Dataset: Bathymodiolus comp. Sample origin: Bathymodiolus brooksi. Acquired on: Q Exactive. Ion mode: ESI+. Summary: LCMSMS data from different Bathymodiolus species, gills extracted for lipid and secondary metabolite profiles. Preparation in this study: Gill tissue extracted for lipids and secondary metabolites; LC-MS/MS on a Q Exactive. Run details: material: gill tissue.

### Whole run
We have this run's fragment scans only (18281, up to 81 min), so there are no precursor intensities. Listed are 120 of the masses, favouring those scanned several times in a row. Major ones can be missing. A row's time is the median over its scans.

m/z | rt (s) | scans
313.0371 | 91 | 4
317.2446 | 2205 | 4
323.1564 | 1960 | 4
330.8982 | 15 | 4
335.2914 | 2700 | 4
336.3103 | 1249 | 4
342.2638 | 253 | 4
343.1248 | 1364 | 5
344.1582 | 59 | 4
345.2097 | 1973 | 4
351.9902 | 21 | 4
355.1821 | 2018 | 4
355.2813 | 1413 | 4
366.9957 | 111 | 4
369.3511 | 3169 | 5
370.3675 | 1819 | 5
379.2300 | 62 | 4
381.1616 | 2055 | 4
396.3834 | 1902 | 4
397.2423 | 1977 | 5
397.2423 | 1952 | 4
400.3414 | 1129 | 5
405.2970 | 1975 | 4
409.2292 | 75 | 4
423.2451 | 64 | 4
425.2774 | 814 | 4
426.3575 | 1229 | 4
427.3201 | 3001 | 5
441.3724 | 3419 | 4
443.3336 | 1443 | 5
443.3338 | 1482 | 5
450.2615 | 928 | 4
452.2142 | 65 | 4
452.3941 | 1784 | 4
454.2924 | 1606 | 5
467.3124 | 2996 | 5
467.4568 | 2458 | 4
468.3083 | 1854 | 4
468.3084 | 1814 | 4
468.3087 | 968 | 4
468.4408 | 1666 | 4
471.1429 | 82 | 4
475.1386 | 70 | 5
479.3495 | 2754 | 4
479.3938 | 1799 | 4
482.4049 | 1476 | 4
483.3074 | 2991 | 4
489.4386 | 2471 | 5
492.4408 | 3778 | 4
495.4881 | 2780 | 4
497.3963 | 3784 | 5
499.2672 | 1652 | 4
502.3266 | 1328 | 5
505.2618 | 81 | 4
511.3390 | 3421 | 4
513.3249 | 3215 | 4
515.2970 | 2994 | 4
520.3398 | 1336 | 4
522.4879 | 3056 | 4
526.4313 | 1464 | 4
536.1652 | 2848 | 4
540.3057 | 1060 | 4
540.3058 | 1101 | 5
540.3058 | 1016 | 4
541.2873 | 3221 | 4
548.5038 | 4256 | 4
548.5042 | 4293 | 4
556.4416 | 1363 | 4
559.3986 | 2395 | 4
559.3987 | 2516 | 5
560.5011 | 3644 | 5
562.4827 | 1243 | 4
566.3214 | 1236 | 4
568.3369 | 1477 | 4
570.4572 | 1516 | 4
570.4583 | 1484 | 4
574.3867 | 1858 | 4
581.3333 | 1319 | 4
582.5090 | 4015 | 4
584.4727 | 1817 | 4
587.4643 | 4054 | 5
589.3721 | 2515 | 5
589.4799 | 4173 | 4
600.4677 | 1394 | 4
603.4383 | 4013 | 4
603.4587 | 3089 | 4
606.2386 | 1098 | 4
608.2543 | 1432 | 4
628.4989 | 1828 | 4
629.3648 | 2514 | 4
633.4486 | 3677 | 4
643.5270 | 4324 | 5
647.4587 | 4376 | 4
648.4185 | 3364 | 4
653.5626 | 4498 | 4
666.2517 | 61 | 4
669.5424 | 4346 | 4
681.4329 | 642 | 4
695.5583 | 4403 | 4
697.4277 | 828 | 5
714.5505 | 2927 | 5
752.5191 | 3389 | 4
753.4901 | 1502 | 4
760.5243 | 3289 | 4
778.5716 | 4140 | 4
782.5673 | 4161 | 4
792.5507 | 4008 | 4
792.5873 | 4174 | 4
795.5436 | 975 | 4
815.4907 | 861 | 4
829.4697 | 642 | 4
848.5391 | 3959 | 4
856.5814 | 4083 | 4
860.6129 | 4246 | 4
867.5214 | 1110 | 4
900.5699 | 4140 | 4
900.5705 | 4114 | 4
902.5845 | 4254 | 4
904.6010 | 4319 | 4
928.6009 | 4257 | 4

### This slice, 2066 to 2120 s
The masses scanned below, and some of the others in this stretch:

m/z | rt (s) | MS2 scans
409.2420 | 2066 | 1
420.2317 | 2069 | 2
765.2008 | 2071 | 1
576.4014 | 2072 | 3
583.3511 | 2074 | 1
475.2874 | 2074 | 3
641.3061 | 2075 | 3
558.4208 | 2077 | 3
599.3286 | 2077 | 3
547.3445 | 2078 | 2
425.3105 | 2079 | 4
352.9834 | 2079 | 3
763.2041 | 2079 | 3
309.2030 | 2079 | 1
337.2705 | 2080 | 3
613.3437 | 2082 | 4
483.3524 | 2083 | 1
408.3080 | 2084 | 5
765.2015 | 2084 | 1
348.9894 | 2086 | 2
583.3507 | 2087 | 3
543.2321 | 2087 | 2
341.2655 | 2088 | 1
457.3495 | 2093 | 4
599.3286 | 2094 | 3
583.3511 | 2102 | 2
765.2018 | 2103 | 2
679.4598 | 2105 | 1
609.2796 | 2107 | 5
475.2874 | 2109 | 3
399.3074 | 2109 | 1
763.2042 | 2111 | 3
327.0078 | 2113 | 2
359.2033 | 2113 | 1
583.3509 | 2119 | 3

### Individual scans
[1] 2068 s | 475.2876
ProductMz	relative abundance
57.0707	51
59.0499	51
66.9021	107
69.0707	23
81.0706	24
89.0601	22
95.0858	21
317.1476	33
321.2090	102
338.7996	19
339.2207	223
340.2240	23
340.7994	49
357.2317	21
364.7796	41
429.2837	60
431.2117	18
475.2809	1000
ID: Neutral losses: CH2O2 to 429.2837. Fragments with one fitting formula: 95.0858 C7H11+, 89.0601 C4H9O2+, 81.0706 C6H9+.

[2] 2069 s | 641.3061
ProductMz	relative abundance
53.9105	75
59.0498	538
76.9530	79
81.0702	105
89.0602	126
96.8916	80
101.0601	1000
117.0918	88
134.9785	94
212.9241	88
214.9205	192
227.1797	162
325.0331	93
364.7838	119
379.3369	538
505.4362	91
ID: Fragments with one fitting formula: 117.0918 C6H13O2+, 101.0601 C5H9O2+, 89.0602 C4H9O2+, 81.0702 C6H9+, 59.0498 C3H7O+.

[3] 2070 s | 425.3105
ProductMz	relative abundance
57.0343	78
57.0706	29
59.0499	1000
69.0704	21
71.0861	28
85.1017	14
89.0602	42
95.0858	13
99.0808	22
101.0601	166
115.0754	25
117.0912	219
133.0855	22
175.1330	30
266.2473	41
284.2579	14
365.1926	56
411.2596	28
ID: [M+H]+ of C21H44O8, probably PPG (7), CC(O)COC(C)COC(C)COC(C)COC(C)COC(C)COC(C)CO. (p = 0.72).
Fragment ions: 117.0912: C6H13O2+ | 101.0601: C5H9O2+ | 89.0602: C4H9O2+ (piece *COC(C)CO) | 59.0499: C3H7O+ | 57.0343: C3H5O+
Ranked candidates for C21H44O8 [M+H]+: PPG (7), CC(O)COC(C)COC(C)COC(C)COC(C)COC(C)COC(C)CO, p=0.72 | other, p=0.28

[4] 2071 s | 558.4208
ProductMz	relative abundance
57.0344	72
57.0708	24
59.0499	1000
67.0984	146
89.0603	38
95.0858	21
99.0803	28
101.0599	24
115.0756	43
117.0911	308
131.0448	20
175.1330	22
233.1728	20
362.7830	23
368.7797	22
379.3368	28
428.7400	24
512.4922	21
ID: Tentatively PPG (9), CC(O)COC(C)COC(C)COC(C)COC(C)COC(C)COC(C)COC(C)COC(C)CO (C27H56O10, [M+NH4]+). (p = 0.57). Likely class: Organooxygen compounds.
Fragment ions: 117.0911: C6H13O2+ | 115.0756: C6H11O2+ | 59.0499: C3H7O+ | 57.0344: C3H5O+
Ranked candidates for C27H56O10 [M+NH4]+: PPG (9), CC(O)COC(C)COC(C)COC(C)COC(C)COC(C)COC(C)COC(C)COC(C)CO, p=0.57 | other, p=0.43

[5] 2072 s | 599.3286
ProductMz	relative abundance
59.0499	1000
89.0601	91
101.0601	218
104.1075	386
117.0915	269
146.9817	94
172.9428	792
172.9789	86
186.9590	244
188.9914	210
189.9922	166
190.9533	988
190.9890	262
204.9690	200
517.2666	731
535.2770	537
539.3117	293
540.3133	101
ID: Fragments with one fitting formula: 117.0915 C6H13O2+, 104.1075 C5H14NO+, 101.0601 C5H9O2+, 89.0601 C4H9O2+. Commonly read as 104.1075 (choline), though other structures fit.

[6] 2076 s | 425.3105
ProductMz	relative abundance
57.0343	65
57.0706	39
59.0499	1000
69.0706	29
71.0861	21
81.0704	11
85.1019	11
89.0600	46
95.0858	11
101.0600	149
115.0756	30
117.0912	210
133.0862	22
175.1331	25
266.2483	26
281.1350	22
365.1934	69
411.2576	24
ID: [M+H]+ of C21H44O8, probably PPG (7), CC(O)COC(C)COC(C)COC(C)COC(C)COC(C)COC(C)CO. (p = 0.71).
Fragment ions: 117.0912: C6H13O2+ | 101.0600: C5H9O2+ | 89.0600: C4H9O2+ (piece *COC(C)CO) | 59.0499: C3H7O+ | 57.0343: C3H5O+
Ranked candidates for C21H44O8 [M+H]+: PPG (7), CC(O)COC(C)COC(C)COC(C)COC(C)COC(C)COC(C)CO, p=0.71 | other, p=0.29

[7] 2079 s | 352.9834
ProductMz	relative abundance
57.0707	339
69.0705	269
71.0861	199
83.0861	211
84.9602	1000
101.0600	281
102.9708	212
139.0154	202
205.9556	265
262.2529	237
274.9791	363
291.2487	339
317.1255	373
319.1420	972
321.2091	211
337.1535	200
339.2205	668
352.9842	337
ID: Fragments with one fitting formula: 101.0600 C5H9O2+, 83.0861 C6H11+, 71.0861 C5H11+, 69.0705 C5H9+.

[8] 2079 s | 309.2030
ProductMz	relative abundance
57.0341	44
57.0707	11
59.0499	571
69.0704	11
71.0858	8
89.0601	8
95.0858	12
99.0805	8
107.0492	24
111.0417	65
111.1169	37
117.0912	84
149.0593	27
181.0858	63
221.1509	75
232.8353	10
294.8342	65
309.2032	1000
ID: Tentatively 2,2,4-Trimethyl-1,3-pentadienol diisobutyrate, CC(C)C(=O)OCC(C)(C)C(OC(=O)C(C)C)C(C)C (C16H30O4, [M+Na]+). (p = 0.52).
Fragment ions: 309.2032: precursor | 221.1509: C12H22NaO2+ (C4H8O2 lost) | 117.0912: C6H13O2+ | 111.1169: C8H15+ | 111.0417: C4H8NaO2+ | 107.0492: C7H7O+ | 59.0499: C3H7O+ | 57.0341: C3H5O+
Ranked candidates for C16H30O4 [M+Na]+: 2,2,4-Trimethyl-1,3-pentadienol diisobutyrate, CC(C)C(=O)OCC(C)(C)C(OC(=O)C(C)C)C(C)C, p=0.52 | other, p=0.48

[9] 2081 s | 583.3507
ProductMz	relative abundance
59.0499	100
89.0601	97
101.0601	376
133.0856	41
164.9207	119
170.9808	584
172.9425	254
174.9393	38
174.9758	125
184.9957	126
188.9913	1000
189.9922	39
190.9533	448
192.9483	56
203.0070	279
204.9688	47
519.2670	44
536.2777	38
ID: Fragments with one fitting formula: 101.0601 C5H9O2+, 89.0601 C4H9O2+.

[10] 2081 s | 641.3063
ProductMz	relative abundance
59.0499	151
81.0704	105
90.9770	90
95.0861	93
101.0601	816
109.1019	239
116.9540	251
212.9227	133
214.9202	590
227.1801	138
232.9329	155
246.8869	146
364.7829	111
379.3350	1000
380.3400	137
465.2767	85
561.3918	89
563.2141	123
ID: Fragments with one fitting formula: 109.1019 C8H13+, 101.0601 C5H9O2+, 95.0861 C7H11+, 81.0704 C6H9+.

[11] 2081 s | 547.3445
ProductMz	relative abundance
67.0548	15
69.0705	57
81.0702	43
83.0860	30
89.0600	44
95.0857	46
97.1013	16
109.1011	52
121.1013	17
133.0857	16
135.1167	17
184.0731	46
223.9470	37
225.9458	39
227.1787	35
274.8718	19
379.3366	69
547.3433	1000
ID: Fragments with one fitting formula: 135.1167 C10H15+, 121.1013 C9H13+, 109.1011 C8H13+, 97.1013 C7H13+, 95.0857 C7H11+, 89.0600 C4H9O2+, 83.0860 C6H11+, 81.0702 C6H9+, 69.0705 C5H9+, 67.0548 C5H7+. Commonly read as 89.0600 (polyethylene glycol unit), though other structures fit.

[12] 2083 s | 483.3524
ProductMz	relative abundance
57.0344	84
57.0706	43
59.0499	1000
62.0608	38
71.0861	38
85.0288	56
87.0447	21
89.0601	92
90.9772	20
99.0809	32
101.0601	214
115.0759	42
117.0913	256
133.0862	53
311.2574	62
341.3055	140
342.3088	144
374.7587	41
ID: Tentatively PPG (8), CC(O)COC(C)COC(C)COC(C)COC(C)COC(C)COC(C)COC(C)CO (C24H50O9, [M+H]+). (p = 0.50).
Fragment ions: 341.3055: C21H41O3+ | 133.0862: C6H13O3+ | 117.0913: C6H13O2+ | 115.0759: C6H11O2+ | 101.0601: C5H9O2+ | 89.0601: C4H9O2+ | 85.0288: C4H5O2+ | 59.0499: C3H7O+ | 57.0706: C4H9+ | 57.0344: C3H5O+
Ranked candidates for C24H50O9 [M+H]+: PPG (8), CC(O)COC(C)COC(C)COC(C)COC(C)COC(C)COC(C)COC(C)CO, p=0.50 | CC(O)COC(C)COC(C)COC(C)COCC(C)OCC(C)OCC(C)OCC(C)O, p=0.07 | CC(O)COCC(C)OC(C)(C)OC(C)COCC(C)OC(C)(C)OC(C)COCC(C)O, p=0.03 | other, p=0.40

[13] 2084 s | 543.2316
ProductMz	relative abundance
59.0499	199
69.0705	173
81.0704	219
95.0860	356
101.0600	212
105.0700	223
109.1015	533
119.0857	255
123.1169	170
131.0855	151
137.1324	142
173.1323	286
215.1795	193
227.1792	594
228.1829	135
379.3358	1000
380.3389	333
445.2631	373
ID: Fragments with one fitting formula: 137.1324 C10H17+, 131.0855 C10H11+, 123.1169 C9H15+, 119.0857 C9H11+, 109.1015 C8H13+, 105.0700 C8H9+, 101.0600 C5H9O2+, 95.0860 C7H11+, 81.0704 C6H9+, 69.0705 C5H9+.

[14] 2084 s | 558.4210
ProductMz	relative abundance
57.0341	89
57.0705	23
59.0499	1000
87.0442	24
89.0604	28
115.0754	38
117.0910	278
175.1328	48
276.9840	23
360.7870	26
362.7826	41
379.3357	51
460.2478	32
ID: Tentatively PPG (9), CC(O)COC(C)COC(C)COC(C)COC(C)COC(C)COC(C)COC(C)COC(C)CO (C27H56O10, [M+NH4]+). (p = 0.58).
Fragment ions: 175.1328: C9H19O3+ | 117.0910: C6H13O2+ | 59.0499: C3H7O+ | 57.0341: C3H5O+
Ranked candidates for C27H56O10 [M+NH4]+: PPG (9), CC(O)COC(C)COC(C)COC(C)COC(C)COC(C)COC(C)COC(C)COC(C)CO, p=0.58 | other, p=0.42

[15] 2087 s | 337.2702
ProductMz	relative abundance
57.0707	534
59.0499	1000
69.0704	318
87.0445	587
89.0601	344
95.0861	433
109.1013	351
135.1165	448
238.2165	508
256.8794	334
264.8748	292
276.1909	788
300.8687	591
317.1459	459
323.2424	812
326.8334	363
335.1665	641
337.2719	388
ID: Fragments with one fitting formula: 109.1013 C8H13+, 95.0861 C7H11+, 89.0601 C4H9O2+, 87.0445 C4H7O2+, 69.0704 C5H9+. Commonly read as 89.0601 (polyethylene glycol unit), though other structures fit.

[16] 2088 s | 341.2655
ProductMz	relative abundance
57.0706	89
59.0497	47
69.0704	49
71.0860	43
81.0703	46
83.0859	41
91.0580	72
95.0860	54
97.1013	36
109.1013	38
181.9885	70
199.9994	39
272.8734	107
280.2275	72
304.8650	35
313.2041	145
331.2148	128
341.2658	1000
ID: Fragments with one fitting formula: 109.1013 C8H13+, 97.1013 C7H13+, 95.0860 C7H11+, 83.0859 C6H11+, 81.0703 C6H9+, 71.0860 C5H11+, 69.0704 C5H9+, 59.0497 C3H7O+.

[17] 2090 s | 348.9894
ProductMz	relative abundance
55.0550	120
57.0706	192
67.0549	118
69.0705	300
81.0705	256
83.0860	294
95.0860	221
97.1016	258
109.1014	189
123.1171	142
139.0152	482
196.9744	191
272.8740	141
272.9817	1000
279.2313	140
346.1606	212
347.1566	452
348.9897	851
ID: C9H18Cl3NaO4P+; most likely C9H18Cl3O4P as [M+Na]+. No structure assigned.

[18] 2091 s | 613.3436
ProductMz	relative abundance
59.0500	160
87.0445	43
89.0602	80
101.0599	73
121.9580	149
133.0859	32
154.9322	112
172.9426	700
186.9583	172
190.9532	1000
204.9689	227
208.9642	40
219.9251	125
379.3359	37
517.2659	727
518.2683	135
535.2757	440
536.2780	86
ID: Fragments with one fitting formula: 101.0599 C5H9O2+, 89.0602 C4H9O2+.

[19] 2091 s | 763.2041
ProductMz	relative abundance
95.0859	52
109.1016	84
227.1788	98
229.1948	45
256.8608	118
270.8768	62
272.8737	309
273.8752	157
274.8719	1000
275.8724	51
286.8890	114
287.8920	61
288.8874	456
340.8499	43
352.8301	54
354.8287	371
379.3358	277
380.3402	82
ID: Fragments with one fitting formula: 109.1016 C8H13+, 95.0859 C7H11+.

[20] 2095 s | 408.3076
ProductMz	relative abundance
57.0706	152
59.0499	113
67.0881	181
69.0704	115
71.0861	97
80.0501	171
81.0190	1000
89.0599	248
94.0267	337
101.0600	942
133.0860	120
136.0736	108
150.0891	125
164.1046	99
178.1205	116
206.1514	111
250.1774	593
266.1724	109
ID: Fragments with one fitting formula: 133.0860 C6H13O3+, 101.0600 C5H9O2+, 89.0599 C4H9O2+, 80.0501 C5H6N+, 71.0861 C5H11+, 69.0704 C5H9+, 57.0706 C4H9+. Commonly read as 89.0599 (polyethylene glycol unit), though other structures fit.

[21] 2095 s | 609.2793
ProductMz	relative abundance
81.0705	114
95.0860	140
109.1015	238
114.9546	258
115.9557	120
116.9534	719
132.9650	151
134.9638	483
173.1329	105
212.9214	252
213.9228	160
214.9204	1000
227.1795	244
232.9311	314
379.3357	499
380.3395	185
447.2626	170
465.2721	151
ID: Fragments with one fitting formula: 173.1329 C13H17+, 109.1015 C8H13+, 95.0860 C7H11+, 81.0705 C6H9+.

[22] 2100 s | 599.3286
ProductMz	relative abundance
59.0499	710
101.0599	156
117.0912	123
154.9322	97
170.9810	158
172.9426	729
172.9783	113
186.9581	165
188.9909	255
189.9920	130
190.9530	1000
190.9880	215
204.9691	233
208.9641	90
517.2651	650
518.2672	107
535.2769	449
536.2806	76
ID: Fragments with one fitting formula: 117.0912 C6H13O2+, 101.0599 C5H9O2+.

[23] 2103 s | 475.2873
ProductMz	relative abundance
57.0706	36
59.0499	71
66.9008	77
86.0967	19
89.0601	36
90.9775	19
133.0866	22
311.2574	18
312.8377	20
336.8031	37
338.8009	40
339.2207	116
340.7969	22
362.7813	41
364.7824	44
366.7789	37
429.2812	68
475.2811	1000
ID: Fragments with one fitting formula: 133.0866 C6H13O3+, 89.0601 C4H9O2+, 86.0967 C5H12N+. Commonly read as 133.0866 (polyethylene glycol unit), 89.0601 (polyethylene glycol unit), 86.0967 (leucine or isoleucine immonium), though other structures fit.

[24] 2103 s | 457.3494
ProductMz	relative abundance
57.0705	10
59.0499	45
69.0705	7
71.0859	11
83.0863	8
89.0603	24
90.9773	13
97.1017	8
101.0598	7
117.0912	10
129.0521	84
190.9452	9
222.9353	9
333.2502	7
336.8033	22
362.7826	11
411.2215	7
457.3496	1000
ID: Fragments with one fitting formula: 117.0912 C6H13O2+, 101.0598 C5H9O2+, 97.1017 C7H13+, 89.0603 C4H9O2+, 71.0859 C5H11+, 69.0705 C5H9+, 57.0705 C4H9+. Commonly read as 89.0603 (polyethylene glycol unit), though other structures fit.

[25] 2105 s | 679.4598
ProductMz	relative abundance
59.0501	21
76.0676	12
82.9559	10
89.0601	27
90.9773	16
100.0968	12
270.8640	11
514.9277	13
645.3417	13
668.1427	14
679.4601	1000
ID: The ion is C33H68NaO12+. This ion alone may not settle the call.

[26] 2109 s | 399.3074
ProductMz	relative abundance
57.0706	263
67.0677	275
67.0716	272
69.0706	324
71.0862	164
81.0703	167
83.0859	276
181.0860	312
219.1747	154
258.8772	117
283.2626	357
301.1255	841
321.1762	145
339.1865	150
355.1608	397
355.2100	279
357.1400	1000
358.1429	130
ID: Best ion formula, uncertain: C21H44NaO5+. This ion alone may not settle the call. Much of the strong signal is not assigned to this ion.

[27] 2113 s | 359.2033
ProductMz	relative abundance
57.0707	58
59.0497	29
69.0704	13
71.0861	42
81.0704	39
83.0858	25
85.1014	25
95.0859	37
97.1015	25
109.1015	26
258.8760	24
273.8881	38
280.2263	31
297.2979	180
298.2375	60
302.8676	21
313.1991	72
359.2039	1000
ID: Best ion formula, uncertain: C16H32NaO7+. This spectrum alone may not be enough to confirm it. (p = 0.56).
Fragment ions: 359.2039: precursor | 313.1991: C15H30NaO5+ (CH2O2 lost) | 109.1015: C8H13+ | 97.1015: C7H13+ | 95.0859: C7H11+ | 85.1014: C6H13+ | 83.0858: C6H11+ | 81.0704: C6H9+ | 71.0861: C5H11+ | 69.0704: C5H9+ | 59.0497: C3H7O+ | 57.0707: C4H9+

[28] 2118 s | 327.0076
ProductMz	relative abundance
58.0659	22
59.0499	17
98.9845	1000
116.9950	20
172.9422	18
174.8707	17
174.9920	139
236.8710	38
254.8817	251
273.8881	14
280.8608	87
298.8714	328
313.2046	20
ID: Best ion formula, uncertain: C9H19Cl3O4P+. (p = 0.66).
Ranked candidates for C9H18Cl3O4P [M+H]+: Tris(1-chloro-2-propyl)phosphate, CC(CCl)OP(=O)(OC(C)CCl)OC(C)CCl, p=0.22 | other, p=0.78

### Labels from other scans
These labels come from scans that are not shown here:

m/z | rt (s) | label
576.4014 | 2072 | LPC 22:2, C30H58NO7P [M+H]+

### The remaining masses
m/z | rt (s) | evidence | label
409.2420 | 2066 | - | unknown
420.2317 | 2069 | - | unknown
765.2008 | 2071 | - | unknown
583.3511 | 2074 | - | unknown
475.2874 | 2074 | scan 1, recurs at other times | unknown (perhaps background, or a peak's tail)
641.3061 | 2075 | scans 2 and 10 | unknown
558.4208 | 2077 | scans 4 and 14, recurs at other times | tentatively PPG (9), C27H56O10 [M+NH4]+, usually a lab contaminant (perhaps background, or a peak's tail)
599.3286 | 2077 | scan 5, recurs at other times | unknown (perhaps background, or a peak's tail)
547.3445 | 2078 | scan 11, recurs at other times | unknown (perhaps background, or a peak's tail)
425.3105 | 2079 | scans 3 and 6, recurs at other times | likely PPG (7), C21H44O8 [M+H]+, usually a lab contaminant (perhaps background, or a peak's tail)
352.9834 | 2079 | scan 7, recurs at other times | unknown (perhaps background, or a peak's tail)
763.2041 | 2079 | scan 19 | unknown
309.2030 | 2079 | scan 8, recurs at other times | tentatively 2,2,4-Trimethyl-1,3-pentadienol diisobutyrate, C16H30O4 [M+Na]+, usually a lab contaminant (perhaps background, or a peak's tail)
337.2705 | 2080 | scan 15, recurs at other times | unknown (perhaps background, or a peak's tail)
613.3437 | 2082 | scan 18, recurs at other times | unknown (perhaps background, or a peak's tail)
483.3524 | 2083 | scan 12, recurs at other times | tentatively PPG (8), C24H50O9 [M+H]+, usually a lab contaminant (perhaps background, or a peak's tail)
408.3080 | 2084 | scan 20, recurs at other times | unknown (perhaps background, or a peak's tail)
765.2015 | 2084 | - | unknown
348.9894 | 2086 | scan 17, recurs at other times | probably C9H18Cl3O4P [M+Na]+ (perhaps background, or a peak's tail)
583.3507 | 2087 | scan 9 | unknown
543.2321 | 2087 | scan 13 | unknown
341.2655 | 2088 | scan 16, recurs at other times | unknown (perhaps background, or a peak's tail)
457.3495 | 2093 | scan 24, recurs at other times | unknown (perhaps background, or a peak's tail)
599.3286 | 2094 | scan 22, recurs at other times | unknown (perhaps background, or a peak's tail)
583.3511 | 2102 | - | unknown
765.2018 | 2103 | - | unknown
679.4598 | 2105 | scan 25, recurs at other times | probably C33H68NaO12+ (perhaps background, or a peak's tail)
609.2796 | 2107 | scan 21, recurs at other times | unknown (perhaps background, or a peak's tail)
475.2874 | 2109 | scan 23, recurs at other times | unknown (perhaps background, or a peak's tail)
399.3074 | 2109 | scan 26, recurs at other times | tentatively C21H44NaO5+ (the spectrum may be mixed) (perhaps background, or a peak's tail)
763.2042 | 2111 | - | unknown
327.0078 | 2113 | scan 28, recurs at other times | tentatively C9H19Cl3O4P+ (perhaps background, or a peak's tail)
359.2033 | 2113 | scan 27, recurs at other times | tentatively C16H32NaO7+ (perhaps background, or a peak's tail)
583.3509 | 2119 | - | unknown